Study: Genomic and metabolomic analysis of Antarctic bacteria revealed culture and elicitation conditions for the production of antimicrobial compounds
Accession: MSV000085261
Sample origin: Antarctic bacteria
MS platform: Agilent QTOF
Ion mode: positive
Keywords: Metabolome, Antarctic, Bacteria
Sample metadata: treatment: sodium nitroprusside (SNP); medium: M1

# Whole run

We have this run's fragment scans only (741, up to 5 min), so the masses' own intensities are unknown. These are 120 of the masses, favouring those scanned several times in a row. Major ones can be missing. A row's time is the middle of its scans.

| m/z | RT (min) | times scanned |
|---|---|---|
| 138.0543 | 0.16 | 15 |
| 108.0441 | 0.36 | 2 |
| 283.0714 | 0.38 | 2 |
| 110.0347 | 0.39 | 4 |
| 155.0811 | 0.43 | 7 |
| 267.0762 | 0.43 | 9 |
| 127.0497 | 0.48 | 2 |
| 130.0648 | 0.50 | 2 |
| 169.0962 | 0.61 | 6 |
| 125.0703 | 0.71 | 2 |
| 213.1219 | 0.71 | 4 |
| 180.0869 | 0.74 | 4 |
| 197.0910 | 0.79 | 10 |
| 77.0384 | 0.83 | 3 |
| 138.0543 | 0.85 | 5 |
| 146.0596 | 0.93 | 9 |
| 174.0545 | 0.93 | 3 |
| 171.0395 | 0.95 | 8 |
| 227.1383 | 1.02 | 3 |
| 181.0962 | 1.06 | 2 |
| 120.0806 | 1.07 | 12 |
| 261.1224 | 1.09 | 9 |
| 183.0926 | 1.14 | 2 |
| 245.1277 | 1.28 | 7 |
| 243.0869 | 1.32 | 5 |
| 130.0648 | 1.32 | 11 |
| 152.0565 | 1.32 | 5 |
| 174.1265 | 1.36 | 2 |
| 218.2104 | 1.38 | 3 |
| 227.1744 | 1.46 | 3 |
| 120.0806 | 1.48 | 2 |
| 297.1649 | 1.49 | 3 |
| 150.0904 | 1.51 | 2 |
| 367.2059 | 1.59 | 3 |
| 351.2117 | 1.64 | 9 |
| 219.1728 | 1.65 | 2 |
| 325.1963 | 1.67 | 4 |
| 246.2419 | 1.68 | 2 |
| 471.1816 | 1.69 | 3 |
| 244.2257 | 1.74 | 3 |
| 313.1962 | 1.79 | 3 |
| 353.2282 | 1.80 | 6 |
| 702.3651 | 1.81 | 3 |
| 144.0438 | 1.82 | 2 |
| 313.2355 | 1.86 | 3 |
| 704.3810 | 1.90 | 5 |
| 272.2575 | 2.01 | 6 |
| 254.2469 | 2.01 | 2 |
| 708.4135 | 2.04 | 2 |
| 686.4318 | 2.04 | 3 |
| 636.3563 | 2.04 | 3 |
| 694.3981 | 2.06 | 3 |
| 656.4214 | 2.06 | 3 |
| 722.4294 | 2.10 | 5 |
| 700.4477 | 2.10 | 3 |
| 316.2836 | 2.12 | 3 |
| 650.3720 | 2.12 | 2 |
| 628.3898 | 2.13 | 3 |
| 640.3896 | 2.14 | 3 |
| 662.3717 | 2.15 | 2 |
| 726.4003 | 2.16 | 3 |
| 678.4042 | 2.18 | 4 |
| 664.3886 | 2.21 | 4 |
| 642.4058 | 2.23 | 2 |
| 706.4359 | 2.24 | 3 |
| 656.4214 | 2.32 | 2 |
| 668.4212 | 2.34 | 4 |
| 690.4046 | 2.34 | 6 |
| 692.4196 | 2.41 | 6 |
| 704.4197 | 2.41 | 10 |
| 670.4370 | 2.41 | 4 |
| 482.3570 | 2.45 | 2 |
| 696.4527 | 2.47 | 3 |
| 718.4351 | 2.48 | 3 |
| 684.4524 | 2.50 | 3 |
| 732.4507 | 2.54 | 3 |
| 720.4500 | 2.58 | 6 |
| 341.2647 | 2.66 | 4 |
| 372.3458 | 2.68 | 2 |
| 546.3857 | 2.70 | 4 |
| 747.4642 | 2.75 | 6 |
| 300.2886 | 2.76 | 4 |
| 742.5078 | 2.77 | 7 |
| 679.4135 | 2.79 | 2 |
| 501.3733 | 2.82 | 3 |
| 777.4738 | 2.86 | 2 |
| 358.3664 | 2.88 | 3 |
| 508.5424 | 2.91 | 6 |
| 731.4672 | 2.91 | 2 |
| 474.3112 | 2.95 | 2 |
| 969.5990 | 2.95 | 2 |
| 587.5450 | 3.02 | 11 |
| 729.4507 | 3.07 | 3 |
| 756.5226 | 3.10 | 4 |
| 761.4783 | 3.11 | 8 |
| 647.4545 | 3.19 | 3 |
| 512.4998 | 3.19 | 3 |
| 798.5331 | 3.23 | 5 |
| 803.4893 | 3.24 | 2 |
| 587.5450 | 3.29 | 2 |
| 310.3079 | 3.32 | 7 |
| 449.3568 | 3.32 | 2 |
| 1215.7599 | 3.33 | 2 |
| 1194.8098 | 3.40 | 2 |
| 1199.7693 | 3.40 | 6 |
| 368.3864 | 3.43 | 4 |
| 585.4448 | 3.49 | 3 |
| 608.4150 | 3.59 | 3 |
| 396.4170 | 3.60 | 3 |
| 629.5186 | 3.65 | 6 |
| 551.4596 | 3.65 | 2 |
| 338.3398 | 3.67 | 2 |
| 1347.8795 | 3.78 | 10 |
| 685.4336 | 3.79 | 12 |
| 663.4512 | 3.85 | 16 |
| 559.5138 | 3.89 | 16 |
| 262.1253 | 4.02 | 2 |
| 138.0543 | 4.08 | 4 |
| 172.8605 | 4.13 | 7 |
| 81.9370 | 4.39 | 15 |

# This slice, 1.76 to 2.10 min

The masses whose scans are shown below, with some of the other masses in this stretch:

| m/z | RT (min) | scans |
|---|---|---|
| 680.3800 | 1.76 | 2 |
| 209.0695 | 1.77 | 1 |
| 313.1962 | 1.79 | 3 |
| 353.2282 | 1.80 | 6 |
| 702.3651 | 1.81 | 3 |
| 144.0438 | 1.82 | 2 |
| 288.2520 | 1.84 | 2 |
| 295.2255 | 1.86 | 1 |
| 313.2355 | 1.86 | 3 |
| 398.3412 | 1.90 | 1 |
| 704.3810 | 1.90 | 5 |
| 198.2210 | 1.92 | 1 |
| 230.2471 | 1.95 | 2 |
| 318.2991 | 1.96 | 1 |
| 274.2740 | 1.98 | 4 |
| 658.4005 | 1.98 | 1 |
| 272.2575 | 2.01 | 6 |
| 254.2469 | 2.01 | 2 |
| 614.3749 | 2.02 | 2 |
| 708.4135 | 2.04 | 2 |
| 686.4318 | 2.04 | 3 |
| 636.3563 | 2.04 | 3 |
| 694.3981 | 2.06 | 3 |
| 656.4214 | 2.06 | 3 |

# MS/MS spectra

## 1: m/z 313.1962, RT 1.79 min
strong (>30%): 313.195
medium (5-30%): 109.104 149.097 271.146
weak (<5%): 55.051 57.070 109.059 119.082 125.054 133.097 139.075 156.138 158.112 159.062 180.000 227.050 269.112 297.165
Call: By mass alone: 57.070 C4H9+.

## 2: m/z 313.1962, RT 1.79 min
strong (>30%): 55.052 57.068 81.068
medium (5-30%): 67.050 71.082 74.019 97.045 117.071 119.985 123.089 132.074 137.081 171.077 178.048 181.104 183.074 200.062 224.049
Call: Unassigned.

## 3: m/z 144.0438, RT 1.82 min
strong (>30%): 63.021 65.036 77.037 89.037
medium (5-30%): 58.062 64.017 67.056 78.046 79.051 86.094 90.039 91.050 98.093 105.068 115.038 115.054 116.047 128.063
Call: Tentative composition C9H6NO+. Some main peaks are unassigned, so the spectrum may be mixed.

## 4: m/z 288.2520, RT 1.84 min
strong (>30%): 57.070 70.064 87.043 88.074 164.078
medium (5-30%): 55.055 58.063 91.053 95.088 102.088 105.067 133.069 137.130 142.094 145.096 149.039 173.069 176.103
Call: C16H34NO3+; most likely C16H33NO3 as [M+H]+. No structure assigned.
Peak assignments: m/z 91.053 C7H7+; m/z 88.074 C4H10NO+; m/z 87.043 C4H7O2+; m/z 70.064 C4H8N+; m/z 57.070 C4H9+; m/z 55.055 C4H7+

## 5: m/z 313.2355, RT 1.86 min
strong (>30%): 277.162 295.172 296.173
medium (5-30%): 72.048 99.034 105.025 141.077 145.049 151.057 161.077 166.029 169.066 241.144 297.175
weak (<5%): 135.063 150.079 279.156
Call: Tentative composition C18H33O4+. This scan alone may not settle the call. Some main peaks are unassigned, so the spectrum may be mixed.

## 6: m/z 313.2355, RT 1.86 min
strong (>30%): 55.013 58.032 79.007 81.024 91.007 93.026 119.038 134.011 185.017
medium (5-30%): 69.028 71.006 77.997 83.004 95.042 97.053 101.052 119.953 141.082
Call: Tentative composition C18H33O4+. This scan alone may not settle the call. Some main peaks are unassigned, so the spectrum may be mixed.

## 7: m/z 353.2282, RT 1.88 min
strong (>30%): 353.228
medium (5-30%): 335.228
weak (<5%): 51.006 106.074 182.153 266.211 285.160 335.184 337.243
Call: Tentative composition C18H34NaO5+. This scan alone may not settle the call.

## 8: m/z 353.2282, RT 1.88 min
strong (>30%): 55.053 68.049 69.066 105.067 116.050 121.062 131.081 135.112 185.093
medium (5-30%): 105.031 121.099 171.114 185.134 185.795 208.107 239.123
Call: Tentative composition C18H34NaO5+. This scan alone may not settle the call.

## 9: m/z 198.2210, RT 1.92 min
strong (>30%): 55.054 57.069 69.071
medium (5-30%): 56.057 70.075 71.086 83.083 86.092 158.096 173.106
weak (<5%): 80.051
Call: Ion formula C13H28N+; adduct and structure open.
Peak assignments: m/z 71.086 C5H11+; m/z 69.071 C5H9+; m/z 57.069 C4H9+; m/z 55.054 C4H7+

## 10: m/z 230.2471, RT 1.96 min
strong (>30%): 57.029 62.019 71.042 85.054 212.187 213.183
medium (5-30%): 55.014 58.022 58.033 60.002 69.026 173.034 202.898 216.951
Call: Tentative composition C14H32NO+. Some main peaks are unassigned, so the spectrum may be mixed.

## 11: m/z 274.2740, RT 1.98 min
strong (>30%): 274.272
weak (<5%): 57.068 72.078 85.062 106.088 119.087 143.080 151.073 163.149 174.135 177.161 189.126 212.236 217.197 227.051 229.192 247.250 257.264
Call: Tentative composition C16H36NO2+.

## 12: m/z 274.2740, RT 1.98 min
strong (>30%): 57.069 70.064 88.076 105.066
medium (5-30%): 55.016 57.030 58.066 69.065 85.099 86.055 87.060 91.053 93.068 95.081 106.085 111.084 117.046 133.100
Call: C16H36NO2+; most likely C16H35NO2 as [M+H]+. No structure assigned.
Peak assignments: m/z 106.085 C4H12NO2+; m/z 88.076 C4H10NO+; m/z 85.099 C6H13+; m/z 70.064 C4H8N+; m/z 58.066 C3H8N+; m/z 57.069 C4H9+
Possible structures (probability): 0.35 Lauryldiethanolamine, CCCCCCCCCCCCN(CCO)CCO as [M+H]+; 0.10 Palmitic acid, CCCCCCCCCCCCCCCC(=O)O as [M+NH4]+; 0.55 something else

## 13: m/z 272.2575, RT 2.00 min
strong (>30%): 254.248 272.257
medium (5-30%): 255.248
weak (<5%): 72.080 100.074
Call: C16H34NO2+; most likely C16H33NO2 as [M+H]+. No structure assigned.
Peak assignments: m/z 272.257 precursor; m/z 254.248 C16H32NO+ (loss of H2O); m/z 100.074 C5H10NO+; m/z 72.080 C4H10N+
Possible structures for C16H33NO2 [M+H]+ (probability): 0.11 CCCCCCCCCCCCN1CCOC(O)C1 (in silico); 0.89 something else

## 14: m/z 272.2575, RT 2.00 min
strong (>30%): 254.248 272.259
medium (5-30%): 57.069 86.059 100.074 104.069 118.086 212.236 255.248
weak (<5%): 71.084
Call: C16H34NO2+; most likely C16H33NO2 as [M+H]+. No structure assigned.
Peak assignments: m/z 272.259 precursor; m/z 254.248 C16H32NO+ (loss of H2O); m/z 212.236 C14H30N+ (loss of C2H4O2); m/z 118.086 C5H12NO2+; m/z 104.069 C4H10NO2+; m/z 100.074 C5H10NO+; m/z 86.059 C4H8NO+; m/z 71.084 C5H11+; m/z 57.069 C4H9+
Possible structures for C16H33NO2 [M+H]+ (probability): 0.11 CCCCCCCCCCCCN1CCOC(O)C1 (in silico); 0.89 something else

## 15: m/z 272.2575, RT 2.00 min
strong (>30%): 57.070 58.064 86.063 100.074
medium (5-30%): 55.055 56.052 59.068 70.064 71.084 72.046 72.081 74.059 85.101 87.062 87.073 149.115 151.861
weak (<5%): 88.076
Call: C16H34NO2+; most likely C16H33NO2 as [M+H]+. No structure assigned.
Peak assignments: m/z 100.074 C5H10NO+; m/z 88.076 C4H10NO+; m/z 85.101 C6H13+; m/z 74.059 C3H8NO+; m/z 72.081 C4H10N+; m/z 71.084 C5H11+; m/z 70.064 C4H8N+; m/z 58.064 C3H8N+; m/z 57.070 C4H9+; m/z 55.055 C4H7+

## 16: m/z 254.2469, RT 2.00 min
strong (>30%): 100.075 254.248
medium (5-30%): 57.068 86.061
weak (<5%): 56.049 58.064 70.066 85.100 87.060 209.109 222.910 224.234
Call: Appears at about the same time as scan 13, and together they fit one molecule, C16H33NO2, as [M+H]+ there and [M+H-H2O]+ here. That would make the ion C16H32NO+.
Peak assignments: m/z 254.248 precursor; m/z 100.075 C5H10NO+; m/z 86.061 C4H8NO+; m/z 85.100 C6H13+; m/z 70.066 C4H8N+; m/z 58.064 C3H8N+; m/z 57.068 C4H9+; m/z 56.049 C3H6N+

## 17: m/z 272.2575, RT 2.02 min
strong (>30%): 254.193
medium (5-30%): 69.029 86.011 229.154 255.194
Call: Tentative composition C16H34NO2+.

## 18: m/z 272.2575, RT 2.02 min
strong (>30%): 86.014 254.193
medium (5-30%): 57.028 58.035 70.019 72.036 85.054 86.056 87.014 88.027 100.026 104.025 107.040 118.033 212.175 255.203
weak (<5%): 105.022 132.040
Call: Tentative composition C16H34NO2+. Some main peaks are unassigned, so the spectrum may be mixed.

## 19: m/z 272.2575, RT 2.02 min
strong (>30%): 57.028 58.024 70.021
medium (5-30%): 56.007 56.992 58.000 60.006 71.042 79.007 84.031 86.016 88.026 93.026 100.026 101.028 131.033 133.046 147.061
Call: Tentative composition C16H34NO2+. Some main peaks are unassigned, so the spectrum may be mixed.

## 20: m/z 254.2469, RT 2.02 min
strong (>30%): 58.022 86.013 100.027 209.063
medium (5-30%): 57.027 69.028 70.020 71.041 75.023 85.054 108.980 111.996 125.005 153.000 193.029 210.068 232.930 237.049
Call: Appears at about the same time as scan 13, and the two masses fit one molecule, C16H33NO2, as [M+H]+ there and [M+H-H2O]+ here. That would make the ion C16H32NO+.

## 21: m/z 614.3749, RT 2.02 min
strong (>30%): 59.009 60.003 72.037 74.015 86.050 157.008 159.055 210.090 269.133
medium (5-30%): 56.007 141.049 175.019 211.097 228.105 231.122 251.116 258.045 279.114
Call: Tentative composition C29H52N5O9+. This scan alone may not settle the call.
Peak assignments: m/z 258.045 C7H8N5O6+; m/z 251.116 C16H15N2O+; m/z 210.090 C14H12NO+; m/z 159.055 C9H7N2O+; m/z 141.049 C2H9N2O5+
Possible structures for C29H51N5O9 [M+H]+ (probability): 0.35 Stephensiolide B, CCCCCCCC(=O)NC1C(=O)NC(CO)C(=O)NC(CO)C(=O)NC(C(C)C)C(=O)NC(C(C)CC)C(=O)OC1C; 0.65 something else

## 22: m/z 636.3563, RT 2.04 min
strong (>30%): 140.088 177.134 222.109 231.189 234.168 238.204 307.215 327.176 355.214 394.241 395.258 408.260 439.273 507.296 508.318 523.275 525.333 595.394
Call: C29H51N5NaO9+; most likely C29H51N5O9 as [M+Na]+. No structure assigned. This ion alone may not settle the call.
Peak assignments: m/z 355.214 C13H31N4O7+

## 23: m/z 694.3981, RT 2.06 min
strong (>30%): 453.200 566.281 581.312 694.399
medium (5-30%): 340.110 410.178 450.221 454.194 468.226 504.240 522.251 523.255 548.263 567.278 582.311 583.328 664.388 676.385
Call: Precursor loses H2O to 676.385.

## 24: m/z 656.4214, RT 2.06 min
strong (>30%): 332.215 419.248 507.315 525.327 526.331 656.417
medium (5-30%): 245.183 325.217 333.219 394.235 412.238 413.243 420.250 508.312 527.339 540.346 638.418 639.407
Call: Likely Globomycin, CCCCCCC1OC(=O)CN=C(O)C(C(C)O)N=C(O)C(CO)N=C(O)C(C(C)CC)N=C(O)C(CC(C)C)N(C)C(=O)C1C (C32H57N5O9, [M+H]+).
Peak assignments: m/z 656.417 precursor; m/z 527.339 C26H47N4O7+; m/z 419.248 C18H35N4O7+; m/z 412.238 C15H34N5O8+; m/z 394.235 C20H32N3O5+; m/z 332.215 C15H30N3O5+; m/z 325.217 C22H29O2+
Possible structures for C32H57N5O9 [M+H]+ (probability): 0.71 Globomycin, CCCCCCC1OC(=O)CN=C(O)C(C(C)O)N=C(O)C(CO)N=C(O)C(C(C)CC)N=C(O)C(CC(C)C)N(C)C(=O)C1C; 0.29 something else

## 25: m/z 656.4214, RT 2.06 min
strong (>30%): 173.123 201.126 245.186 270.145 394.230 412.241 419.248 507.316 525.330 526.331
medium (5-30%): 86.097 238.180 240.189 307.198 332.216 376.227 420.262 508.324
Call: By mass alone: 86.097 C5H12N+. Commonly read as 86.097 (leucine or isoleucine immonium), though other structures fit.

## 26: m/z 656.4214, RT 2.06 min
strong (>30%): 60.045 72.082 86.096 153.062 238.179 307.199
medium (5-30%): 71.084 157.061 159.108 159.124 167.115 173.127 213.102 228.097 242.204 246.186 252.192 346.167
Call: By mass alone: 86.096 C5H12N+, 71.084 C5H11+, 60.045 C2H6NO+. Commonly read as 86.096 (leucine or isoleucine immonium), though other structures fit.

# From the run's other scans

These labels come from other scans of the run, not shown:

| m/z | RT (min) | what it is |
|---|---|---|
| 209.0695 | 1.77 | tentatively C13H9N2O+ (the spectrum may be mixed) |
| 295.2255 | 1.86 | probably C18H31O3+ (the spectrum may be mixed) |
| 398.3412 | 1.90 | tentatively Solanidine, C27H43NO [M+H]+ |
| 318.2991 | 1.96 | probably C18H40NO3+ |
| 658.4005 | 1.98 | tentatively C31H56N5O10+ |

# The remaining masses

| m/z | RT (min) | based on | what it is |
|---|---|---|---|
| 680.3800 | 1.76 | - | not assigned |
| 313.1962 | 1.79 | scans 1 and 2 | not assigned |
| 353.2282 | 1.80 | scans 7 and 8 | tentatively C18H34NaO5+ |
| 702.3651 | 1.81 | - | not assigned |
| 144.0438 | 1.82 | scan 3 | tentatively C9H6NO+ (the spectrum may be mixed) |
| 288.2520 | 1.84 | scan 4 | probably C16H33NO3 [M+H]+ |
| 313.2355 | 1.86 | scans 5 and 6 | tentatively C18H33O4+ (the spectrum may be mixed) |
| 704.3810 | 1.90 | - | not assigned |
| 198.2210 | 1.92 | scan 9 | C13H28N+ |
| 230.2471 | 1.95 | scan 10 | tentatively C14H32NO+ (the spectrum may be mixed) |
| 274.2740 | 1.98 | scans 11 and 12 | probably C16H35NO2 [M+H]+ |
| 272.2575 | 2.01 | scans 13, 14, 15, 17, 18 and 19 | probably C16H33NO2 [M+H]+ |
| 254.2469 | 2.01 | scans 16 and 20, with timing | probably [M+H-H2O]+ of the molecule that gives 272.2575 (C16H33NO2) |
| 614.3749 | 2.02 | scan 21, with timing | probably [M+H]+ of the molecule that gives 636.3563 (C29H51N5O9) |
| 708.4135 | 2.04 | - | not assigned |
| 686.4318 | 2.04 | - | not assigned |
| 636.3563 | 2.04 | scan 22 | probably C29H51N5O9 [M+Na]+ |
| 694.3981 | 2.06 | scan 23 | not assigned |
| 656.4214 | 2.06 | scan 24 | likely Globomycin, C32H57N5O9 [M+H]+ |

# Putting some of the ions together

- At 2.01 min, 2 masses probably come from one molecule, C16H33NO2: 272.2575 [M+H]+ and 254.2469 [M+H-H2O]+.
- At 2.04 min, 2 masses probably come from one molecule, C29H51N5O9: 636.3563 [M+Na]+ and 614.3749 [M+H]+.